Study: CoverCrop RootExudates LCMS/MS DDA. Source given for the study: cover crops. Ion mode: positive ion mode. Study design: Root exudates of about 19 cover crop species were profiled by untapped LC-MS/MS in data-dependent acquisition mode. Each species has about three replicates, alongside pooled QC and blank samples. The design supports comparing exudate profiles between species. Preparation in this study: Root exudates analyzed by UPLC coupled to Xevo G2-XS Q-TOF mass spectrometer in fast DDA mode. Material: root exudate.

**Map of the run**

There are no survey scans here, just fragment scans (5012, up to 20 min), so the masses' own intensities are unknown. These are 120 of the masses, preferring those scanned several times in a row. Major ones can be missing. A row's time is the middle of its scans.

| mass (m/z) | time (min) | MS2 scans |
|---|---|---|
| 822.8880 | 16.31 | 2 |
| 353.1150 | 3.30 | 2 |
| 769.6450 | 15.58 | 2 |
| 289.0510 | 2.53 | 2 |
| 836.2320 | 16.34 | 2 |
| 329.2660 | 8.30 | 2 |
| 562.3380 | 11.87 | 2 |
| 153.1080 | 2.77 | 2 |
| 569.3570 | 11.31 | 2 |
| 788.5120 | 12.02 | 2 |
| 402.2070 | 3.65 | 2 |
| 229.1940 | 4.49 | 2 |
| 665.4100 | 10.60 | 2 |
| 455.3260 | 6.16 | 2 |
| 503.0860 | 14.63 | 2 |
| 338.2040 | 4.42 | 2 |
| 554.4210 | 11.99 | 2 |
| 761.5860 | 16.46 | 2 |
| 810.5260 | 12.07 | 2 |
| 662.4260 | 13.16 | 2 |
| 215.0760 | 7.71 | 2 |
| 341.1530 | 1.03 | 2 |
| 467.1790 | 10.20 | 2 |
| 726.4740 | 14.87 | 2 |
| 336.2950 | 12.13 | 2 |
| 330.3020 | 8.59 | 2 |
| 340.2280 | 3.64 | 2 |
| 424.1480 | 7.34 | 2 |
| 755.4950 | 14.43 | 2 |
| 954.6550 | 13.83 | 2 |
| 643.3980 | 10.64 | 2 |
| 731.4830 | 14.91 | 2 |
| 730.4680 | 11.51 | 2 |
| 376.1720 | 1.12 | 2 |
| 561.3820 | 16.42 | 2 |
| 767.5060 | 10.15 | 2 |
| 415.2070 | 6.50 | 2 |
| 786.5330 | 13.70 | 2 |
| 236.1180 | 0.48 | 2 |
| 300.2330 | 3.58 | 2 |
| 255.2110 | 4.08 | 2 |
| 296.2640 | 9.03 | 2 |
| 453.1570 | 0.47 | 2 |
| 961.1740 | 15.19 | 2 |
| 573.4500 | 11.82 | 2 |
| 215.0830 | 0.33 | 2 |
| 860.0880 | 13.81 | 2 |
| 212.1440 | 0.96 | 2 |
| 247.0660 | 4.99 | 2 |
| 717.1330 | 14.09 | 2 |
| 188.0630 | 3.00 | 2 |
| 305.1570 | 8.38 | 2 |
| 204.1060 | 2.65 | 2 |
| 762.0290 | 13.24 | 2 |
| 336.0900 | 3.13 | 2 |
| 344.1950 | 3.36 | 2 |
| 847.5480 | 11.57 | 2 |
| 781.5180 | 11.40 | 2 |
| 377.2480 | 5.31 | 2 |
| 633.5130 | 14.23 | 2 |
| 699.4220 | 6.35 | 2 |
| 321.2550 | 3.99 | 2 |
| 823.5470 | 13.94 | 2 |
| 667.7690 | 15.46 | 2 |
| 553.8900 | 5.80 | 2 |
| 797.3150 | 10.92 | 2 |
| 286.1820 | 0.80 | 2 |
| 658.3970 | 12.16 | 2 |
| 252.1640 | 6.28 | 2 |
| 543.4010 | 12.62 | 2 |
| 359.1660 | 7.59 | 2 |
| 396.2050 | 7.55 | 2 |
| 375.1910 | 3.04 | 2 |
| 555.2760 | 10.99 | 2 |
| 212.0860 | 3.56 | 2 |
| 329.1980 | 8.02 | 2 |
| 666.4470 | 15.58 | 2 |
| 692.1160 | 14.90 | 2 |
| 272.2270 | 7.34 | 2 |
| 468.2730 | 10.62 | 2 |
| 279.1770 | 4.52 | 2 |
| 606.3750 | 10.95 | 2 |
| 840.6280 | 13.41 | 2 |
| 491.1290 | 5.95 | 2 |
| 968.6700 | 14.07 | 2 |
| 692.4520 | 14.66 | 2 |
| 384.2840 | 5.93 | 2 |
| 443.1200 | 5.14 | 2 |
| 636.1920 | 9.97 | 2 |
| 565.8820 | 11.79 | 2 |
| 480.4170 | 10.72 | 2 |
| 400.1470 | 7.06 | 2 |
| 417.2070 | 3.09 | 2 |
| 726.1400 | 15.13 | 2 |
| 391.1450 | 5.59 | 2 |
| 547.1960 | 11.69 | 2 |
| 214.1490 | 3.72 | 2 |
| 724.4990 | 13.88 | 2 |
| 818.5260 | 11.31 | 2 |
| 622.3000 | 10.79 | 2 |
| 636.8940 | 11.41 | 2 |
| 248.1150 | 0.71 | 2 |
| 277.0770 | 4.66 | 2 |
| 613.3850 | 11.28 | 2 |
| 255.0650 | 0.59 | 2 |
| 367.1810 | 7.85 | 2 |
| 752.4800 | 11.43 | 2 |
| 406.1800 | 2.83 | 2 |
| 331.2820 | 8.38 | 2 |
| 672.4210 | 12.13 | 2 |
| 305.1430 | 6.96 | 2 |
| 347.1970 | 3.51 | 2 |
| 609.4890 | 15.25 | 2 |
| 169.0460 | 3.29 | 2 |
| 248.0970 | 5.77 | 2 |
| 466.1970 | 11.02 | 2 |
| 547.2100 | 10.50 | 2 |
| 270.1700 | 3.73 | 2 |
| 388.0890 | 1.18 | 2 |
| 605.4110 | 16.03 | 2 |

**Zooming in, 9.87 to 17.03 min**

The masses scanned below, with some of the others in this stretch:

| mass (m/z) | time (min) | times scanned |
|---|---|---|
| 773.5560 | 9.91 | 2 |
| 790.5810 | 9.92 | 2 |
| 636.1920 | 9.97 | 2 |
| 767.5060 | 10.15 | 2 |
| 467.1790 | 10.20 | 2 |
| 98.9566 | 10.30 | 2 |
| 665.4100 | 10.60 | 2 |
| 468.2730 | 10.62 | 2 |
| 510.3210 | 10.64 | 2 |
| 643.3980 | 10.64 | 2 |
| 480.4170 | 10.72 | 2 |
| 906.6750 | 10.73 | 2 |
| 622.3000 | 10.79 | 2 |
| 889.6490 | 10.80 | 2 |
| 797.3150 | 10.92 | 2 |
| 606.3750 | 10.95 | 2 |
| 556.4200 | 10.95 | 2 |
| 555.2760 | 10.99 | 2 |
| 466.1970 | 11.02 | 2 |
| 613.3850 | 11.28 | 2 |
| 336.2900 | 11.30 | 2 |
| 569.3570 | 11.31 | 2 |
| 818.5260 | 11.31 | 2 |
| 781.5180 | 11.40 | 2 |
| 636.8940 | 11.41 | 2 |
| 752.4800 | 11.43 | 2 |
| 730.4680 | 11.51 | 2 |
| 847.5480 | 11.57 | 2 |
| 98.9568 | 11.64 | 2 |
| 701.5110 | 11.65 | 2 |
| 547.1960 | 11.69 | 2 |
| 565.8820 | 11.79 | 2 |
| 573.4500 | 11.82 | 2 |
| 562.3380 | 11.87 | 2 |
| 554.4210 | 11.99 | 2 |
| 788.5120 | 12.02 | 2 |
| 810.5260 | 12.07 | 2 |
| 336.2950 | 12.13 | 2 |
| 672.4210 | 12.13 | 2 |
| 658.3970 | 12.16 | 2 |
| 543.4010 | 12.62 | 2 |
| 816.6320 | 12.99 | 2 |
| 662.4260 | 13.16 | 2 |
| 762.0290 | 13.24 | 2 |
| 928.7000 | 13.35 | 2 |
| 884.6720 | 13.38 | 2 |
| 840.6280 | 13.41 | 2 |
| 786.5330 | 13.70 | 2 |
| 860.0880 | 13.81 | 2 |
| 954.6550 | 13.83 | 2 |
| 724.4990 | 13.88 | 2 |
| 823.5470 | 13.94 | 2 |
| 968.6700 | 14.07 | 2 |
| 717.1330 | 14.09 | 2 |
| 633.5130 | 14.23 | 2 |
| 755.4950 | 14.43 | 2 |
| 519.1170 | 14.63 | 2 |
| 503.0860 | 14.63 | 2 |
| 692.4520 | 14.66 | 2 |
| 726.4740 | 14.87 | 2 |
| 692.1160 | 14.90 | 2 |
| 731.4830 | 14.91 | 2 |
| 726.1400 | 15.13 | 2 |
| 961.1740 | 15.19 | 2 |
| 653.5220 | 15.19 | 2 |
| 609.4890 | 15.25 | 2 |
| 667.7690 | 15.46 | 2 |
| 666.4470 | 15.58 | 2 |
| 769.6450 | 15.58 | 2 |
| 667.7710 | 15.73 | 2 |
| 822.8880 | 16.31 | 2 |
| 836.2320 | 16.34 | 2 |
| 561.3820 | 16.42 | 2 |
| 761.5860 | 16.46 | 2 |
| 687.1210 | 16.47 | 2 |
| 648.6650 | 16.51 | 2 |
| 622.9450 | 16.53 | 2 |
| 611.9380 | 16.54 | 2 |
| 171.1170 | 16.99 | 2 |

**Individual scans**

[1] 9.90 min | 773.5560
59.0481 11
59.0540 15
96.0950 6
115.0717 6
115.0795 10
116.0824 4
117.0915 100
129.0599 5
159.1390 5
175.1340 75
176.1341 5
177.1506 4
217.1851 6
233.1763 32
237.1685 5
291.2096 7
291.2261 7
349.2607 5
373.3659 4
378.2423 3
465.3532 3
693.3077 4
Ion formula probably C39H81O14+. This ion alone may not settle the call.

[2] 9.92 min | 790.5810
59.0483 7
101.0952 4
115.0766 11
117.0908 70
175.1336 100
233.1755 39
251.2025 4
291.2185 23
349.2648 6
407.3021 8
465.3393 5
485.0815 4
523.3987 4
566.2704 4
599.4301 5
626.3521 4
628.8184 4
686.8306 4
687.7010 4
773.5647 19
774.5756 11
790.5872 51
Ion formula probably C39H84NO14+. This scan alone may not settle the call.
Ranked candidates for C39H80O14 [M+NH4]+:
  CC(O)COC(C)COC(C)COC(C)COC(C)COC(C)COC(C)COC(C)COC(C)COC(C)COC(C)COC(C)COC(C)CO, p=0.37
  not listed, p=0.63

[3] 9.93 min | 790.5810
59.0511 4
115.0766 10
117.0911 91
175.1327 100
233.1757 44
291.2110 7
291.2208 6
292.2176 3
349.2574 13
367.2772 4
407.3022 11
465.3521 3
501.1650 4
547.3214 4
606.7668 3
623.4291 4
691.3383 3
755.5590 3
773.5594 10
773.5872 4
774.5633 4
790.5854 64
Tentatively CC(O)COC(C)COC(C)COC(C)COC(C)COC(C)COC(C)COC(C)COC(C)COC(C)COC(C)COC(C)COC(C)CO (C39H80O14, [M+NH4]+). This scan alone may not settle the call.
Ranked candidates for C39H80O14 [M+NH4]+:
  CC(O)COC(C)COC(C)COC(C)COC(C)COC(C)COC(C)COC(C)COC(C)COC(C)COC(C)COC(C)COC(C)CO, p=0.53
  not listed, p=0.47

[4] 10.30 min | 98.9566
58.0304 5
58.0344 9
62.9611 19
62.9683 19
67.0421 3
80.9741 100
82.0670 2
Reads as inorganic or metal-containing ion.

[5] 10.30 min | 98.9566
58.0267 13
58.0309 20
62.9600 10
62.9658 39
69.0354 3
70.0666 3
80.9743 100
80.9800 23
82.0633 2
Reads as inorganic or metal-containing ion.

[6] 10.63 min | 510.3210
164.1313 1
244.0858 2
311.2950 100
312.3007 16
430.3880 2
Ion formula probably C24H49NO8P+. This scan alone may not settle the call.

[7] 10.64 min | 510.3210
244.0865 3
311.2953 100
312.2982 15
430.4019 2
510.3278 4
Ion formula probably C24H49NO8P+. This scan alone may not settle the call.

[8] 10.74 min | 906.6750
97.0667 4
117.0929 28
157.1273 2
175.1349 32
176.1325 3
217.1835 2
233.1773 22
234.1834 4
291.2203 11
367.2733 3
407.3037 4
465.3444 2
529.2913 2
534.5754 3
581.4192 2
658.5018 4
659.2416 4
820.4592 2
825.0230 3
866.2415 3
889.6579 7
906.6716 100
Ion formula probably C45H96NO16+.

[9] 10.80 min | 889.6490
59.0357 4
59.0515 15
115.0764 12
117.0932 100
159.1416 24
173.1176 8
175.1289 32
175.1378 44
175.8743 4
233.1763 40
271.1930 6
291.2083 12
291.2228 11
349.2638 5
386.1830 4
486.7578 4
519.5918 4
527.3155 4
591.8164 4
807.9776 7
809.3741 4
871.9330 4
Ion formula probably C45H93O16+. Much of the strong signal is not assigned to this ion.

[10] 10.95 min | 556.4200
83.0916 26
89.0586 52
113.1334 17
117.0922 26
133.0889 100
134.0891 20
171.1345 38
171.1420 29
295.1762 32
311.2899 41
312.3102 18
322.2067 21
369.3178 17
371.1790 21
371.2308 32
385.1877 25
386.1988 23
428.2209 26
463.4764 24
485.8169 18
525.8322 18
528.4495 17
Ion formula probably C31H58NO7+.

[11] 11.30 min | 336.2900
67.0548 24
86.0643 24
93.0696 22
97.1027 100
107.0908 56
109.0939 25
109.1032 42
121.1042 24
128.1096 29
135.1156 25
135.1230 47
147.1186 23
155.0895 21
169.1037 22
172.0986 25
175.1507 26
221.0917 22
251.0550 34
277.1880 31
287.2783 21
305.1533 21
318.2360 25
Ion formula probably C21H38NO2+.

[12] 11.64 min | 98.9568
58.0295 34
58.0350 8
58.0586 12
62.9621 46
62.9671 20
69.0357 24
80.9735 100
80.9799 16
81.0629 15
Reads as inorganic or metal-containing ion.

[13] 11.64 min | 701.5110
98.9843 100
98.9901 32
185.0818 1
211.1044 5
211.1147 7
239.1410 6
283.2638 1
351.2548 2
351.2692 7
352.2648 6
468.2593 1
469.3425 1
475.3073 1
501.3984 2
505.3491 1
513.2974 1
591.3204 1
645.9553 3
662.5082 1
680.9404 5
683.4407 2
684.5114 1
Ion formula probably C39H74O8P+. This ion alone may not settle the call.

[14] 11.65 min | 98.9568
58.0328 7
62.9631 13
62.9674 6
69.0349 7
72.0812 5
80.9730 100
Reads as inorganic or metal-containing ion.

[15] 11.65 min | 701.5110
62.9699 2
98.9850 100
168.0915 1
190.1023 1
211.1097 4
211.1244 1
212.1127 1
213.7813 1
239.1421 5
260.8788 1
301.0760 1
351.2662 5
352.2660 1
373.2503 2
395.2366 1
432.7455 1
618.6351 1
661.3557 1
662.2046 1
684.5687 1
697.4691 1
Ion formula probably C39H74O8P+. This ion alone may not settle the call.

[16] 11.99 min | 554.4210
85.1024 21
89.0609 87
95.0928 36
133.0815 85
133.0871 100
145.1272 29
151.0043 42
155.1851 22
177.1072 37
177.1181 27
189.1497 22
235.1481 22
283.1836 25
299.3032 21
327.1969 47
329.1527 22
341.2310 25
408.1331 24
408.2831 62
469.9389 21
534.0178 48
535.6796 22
Ion formula probably C35H56NO4+.

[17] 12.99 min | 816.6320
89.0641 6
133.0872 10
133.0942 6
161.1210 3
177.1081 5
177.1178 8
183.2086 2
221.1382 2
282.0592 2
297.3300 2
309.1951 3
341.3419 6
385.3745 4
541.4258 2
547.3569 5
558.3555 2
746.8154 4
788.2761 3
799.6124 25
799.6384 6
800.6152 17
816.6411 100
Ion formula probably C42H90NO13+. This scan alone may not settle the call.

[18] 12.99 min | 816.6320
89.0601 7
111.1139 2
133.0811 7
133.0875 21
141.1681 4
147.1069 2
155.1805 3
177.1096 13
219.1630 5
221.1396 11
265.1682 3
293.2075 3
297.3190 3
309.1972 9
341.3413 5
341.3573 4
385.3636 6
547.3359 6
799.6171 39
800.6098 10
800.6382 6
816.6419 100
Ion formula probably C42H90NO13+. This scan alone may not settle the call.

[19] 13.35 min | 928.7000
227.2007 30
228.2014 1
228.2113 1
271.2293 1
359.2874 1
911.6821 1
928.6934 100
Likely formula C48H94O15 ([M+NH4]+, ion C48H98NO15+).
Ranked candidates for C48H94O15 [M+NH4]+:
  CCCCCCCCCCCC(=O)OCCOCCOCCOCCOCCOCCOCCOCCOCCOCCOCCOCCOC(=O)CCCCCCCCCCC, p=0.41
  not listed, p=0.59

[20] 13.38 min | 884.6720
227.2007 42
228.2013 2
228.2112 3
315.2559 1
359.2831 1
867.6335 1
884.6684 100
[M+NH4]+ of C46H90O14; probably CCCCCCCCCCCC(=O)OCCOCCOCCOCCOCCOCCOCCOCCOCCOCCOCCOC(=O)CCCCCCCCCCC or a near isomer. Class: Glycerolipids.

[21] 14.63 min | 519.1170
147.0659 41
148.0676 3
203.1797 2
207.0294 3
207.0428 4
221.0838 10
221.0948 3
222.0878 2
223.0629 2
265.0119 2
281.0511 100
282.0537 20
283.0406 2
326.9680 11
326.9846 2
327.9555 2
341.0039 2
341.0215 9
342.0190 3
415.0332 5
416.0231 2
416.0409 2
Reads as siloxane background ion.

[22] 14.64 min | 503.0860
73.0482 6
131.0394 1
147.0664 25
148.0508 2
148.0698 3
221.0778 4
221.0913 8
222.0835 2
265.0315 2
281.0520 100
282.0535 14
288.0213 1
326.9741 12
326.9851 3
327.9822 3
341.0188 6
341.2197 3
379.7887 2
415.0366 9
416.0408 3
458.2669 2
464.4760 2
Reads as siloxane background ion.

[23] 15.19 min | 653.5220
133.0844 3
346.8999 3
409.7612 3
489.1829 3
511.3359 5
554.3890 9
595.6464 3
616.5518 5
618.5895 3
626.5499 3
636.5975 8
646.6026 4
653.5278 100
Reads as inorganic or metal-containing ion.

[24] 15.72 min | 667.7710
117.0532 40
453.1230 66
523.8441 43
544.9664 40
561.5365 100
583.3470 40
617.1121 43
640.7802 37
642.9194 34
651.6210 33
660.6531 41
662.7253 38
Reads as inorganic or metal-containing ion.

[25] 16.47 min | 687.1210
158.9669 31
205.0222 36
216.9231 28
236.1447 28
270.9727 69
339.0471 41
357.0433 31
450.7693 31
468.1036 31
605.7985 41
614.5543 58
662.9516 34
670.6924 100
Reads as inorganic or metal-containing ion.

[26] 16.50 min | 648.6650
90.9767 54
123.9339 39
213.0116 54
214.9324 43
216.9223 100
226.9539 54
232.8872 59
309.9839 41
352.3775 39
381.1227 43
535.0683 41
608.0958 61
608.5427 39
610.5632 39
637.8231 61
Reads as inorganic or metal-containing ion.

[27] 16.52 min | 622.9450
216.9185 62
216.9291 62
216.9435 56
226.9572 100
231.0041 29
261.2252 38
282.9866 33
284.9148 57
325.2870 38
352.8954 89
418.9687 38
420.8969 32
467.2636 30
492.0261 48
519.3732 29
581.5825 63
Reads as inorganic or metal-containing ion.

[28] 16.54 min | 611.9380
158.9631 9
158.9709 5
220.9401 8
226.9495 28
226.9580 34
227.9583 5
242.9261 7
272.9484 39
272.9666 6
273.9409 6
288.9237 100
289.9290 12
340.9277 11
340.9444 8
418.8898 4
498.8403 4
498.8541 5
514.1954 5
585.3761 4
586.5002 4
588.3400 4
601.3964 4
Reads as inorganic or metal-containing ion.

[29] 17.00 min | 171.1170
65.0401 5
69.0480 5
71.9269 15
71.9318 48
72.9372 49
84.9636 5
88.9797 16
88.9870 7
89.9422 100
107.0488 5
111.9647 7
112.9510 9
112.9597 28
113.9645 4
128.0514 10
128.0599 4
Reads as inorganic or metal-containing ion.

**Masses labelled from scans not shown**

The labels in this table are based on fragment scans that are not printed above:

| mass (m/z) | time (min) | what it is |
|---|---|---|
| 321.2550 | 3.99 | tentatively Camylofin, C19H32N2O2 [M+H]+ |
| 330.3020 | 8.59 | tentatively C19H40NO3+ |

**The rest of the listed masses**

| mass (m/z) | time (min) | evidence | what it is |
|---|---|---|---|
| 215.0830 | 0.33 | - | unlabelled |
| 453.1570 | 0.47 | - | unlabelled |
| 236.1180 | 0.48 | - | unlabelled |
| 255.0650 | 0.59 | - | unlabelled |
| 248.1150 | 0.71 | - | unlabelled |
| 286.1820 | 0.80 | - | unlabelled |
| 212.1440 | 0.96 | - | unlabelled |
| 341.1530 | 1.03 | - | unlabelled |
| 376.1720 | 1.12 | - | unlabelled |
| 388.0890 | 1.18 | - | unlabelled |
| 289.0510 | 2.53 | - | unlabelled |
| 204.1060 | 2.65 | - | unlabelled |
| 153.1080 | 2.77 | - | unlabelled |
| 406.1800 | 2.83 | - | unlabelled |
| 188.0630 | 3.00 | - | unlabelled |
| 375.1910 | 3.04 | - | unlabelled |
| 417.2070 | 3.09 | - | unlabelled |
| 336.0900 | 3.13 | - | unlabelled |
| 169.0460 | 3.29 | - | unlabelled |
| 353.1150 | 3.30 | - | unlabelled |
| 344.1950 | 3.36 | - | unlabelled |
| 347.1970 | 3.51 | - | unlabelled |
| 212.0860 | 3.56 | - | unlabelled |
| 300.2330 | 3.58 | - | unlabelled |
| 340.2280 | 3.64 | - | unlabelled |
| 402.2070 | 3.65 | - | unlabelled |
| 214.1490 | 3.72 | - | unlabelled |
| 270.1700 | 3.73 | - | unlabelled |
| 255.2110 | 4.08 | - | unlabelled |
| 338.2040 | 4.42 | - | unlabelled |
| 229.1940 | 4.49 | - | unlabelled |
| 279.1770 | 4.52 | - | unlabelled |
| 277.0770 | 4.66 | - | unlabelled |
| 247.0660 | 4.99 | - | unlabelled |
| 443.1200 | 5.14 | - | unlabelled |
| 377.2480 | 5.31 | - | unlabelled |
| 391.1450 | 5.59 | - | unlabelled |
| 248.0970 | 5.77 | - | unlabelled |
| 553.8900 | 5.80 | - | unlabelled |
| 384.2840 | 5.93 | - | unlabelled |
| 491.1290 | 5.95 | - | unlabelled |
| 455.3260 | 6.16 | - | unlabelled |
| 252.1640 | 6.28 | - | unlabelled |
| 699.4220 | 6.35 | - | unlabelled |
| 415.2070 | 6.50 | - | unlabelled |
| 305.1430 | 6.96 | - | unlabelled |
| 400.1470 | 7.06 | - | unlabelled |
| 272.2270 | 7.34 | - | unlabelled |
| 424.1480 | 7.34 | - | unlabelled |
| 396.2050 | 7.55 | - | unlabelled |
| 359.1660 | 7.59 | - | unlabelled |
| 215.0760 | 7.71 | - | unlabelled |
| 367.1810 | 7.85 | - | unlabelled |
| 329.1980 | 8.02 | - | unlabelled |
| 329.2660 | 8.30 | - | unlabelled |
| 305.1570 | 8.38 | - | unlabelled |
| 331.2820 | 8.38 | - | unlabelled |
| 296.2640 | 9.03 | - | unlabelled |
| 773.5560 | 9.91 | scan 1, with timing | probably [M+H]+ of the molecule that gives 790.5810 (C39H80O14), usually a lab contaminant |
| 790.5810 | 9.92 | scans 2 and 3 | tentatively CC(O)COC(C)COC(C)COC(C)COC(C)COC(C)COC(C)COC(C)COC(C)COC(C)COC(C)COC(C)COC(C)CO, C39H80O14 [M+NH4]+, usually a lab contaminant |
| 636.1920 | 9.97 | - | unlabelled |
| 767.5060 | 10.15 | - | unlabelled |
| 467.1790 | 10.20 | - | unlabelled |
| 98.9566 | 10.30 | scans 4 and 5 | probably an inorganic or metal-containing ion |
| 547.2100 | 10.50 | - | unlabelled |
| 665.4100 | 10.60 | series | likely an ethoxylated polymer, in a series 44.026 Da apart in neutral mass |
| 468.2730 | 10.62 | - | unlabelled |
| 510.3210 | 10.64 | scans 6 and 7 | tentatively C24H49NO8P+ |
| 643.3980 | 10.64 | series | likely an ethoxylated polymer, in a series 44.026 Da apart in neutral mass |
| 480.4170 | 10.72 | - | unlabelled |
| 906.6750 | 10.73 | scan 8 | tentatively C45H96NO16+ |
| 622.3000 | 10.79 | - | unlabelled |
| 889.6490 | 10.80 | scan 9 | tentatively C45H93O16+ (the spectrum may be mixed) |
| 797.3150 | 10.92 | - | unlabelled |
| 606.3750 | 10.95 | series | likely an ethoxylated polymer, in a series 44.026 Da apart in neutral mass |
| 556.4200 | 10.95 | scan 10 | tentatively C31H58NO7+ |
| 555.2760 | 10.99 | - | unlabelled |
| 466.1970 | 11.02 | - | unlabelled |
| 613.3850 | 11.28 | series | likely an ethoxylated polymer, in a series 44.026 Da apart in neutral mass |
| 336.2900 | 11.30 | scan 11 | tentatively C21H38NO2+ |
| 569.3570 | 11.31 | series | likely an ethoxylated polymer, in a series 44.026 Da apart in neutral mass |
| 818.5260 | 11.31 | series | likely an ethoxylated polymer, in a series 44.026 Da apart in neutral mass |
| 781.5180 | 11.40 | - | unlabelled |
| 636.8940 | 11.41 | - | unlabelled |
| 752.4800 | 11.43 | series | likely an ethoxylated polymer, in a series 44.026 Da apart in neutral mass |
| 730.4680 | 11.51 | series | likely an ethoxylated polymer, in a series 44.026 Da apart in neutral mass |
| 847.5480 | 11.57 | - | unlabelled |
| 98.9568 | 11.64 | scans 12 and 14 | probably an inorganic or metal-containing ion |
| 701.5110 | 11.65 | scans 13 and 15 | tentatively C39H74O8P+ |
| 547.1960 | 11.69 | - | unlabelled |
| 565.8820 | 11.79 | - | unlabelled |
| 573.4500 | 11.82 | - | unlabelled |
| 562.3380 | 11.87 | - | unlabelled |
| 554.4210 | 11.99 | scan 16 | tentatively C35H56NO4+ |
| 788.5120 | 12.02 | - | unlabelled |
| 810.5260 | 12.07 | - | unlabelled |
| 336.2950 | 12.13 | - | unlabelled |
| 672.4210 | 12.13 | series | likely an ethoxylated polymer, in a series 44.026 Da apart in neutral mass |
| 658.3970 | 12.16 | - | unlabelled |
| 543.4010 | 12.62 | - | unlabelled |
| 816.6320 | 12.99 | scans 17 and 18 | tentatively C42H90NO13+ |
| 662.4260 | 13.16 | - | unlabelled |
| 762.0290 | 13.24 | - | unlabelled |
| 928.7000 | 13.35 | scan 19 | probably C48H94O15 [M+NH4]+ |
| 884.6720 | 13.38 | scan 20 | likely CCCCCCCCCCCC(=O)OCCOCCOCCOCCOCCOCCOCCOCCOCCOCCOCCOC(=O)CCCCCCCCCCC or an isomer, C46H90O14 [M+NH4]+, usually a lab contaminant |
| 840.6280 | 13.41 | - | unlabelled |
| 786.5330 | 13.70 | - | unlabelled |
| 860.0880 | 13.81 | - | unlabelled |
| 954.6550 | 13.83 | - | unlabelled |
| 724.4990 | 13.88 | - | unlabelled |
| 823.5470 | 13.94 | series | likely an ethoxylated polymer, in a series 44.026 Da apart in neutral mass |
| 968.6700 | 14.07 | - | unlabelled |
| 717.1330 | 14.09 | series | likely an ethoxylated polymer, in a series 44.026 Da apart in neutral mass |
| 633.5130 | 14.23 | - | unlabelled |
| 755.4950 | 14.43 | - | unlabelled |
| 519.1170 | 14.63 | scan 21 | probably a siloxane background ion |
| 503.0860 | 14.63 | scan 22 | probably a siloxane background ion |
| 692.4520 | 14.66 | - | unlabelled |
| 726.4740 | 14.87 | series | likely an ethoxylated polymer, in a series 44.026 Da apart in neutral mass |
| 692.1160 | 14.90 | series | likely an ethoxylated polymer, in a series 44.026 Da apart in neutral mass |
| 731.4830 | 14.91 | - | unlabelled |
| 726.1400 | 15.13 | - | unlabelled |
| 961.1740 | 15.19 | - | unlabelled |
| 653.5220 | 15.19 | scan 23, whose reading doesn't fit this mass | unlabelled |
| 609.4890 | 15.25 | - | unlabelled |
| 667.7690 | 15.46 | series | likely an ethoxylated polymer, in a series 44.026 Da apart in neutral mass |
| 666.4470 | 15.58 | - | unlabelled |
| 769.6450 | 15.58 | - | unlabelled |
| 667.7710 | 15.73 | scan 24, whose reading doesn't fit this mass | unlabelled |
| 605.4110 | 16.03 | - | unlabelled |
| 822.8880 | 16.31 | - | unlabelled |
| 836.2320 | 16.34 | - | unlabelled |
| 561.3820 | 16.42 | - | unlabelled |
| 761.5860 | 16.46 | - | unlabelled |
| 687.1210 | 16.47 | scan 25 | probably an inorganic or metal-containing ion |
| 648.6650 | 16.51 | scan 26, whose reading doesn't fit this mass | unlabelled |
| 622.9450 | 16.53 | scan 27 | probably an inorganic or metal-containing ion |
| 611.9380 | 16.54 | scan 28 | probably an inorganic or metal-containing ion |
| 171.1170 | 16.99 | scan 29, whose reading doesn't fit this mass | unlabelled |

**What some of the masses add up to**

- At 9.92 min, 2 masses probably come from one molecule, tentatively CC(O)COC(C)COC(C)COC(C)COC(C)COC(C)COC(C)COC(C)COC(C)COC(C)COC(C)COC(C)COC(C)CO (C39H80O14), usually a lab contaminant: 790.5810 [M+NH4]+ and 773.5560 [M+H]+.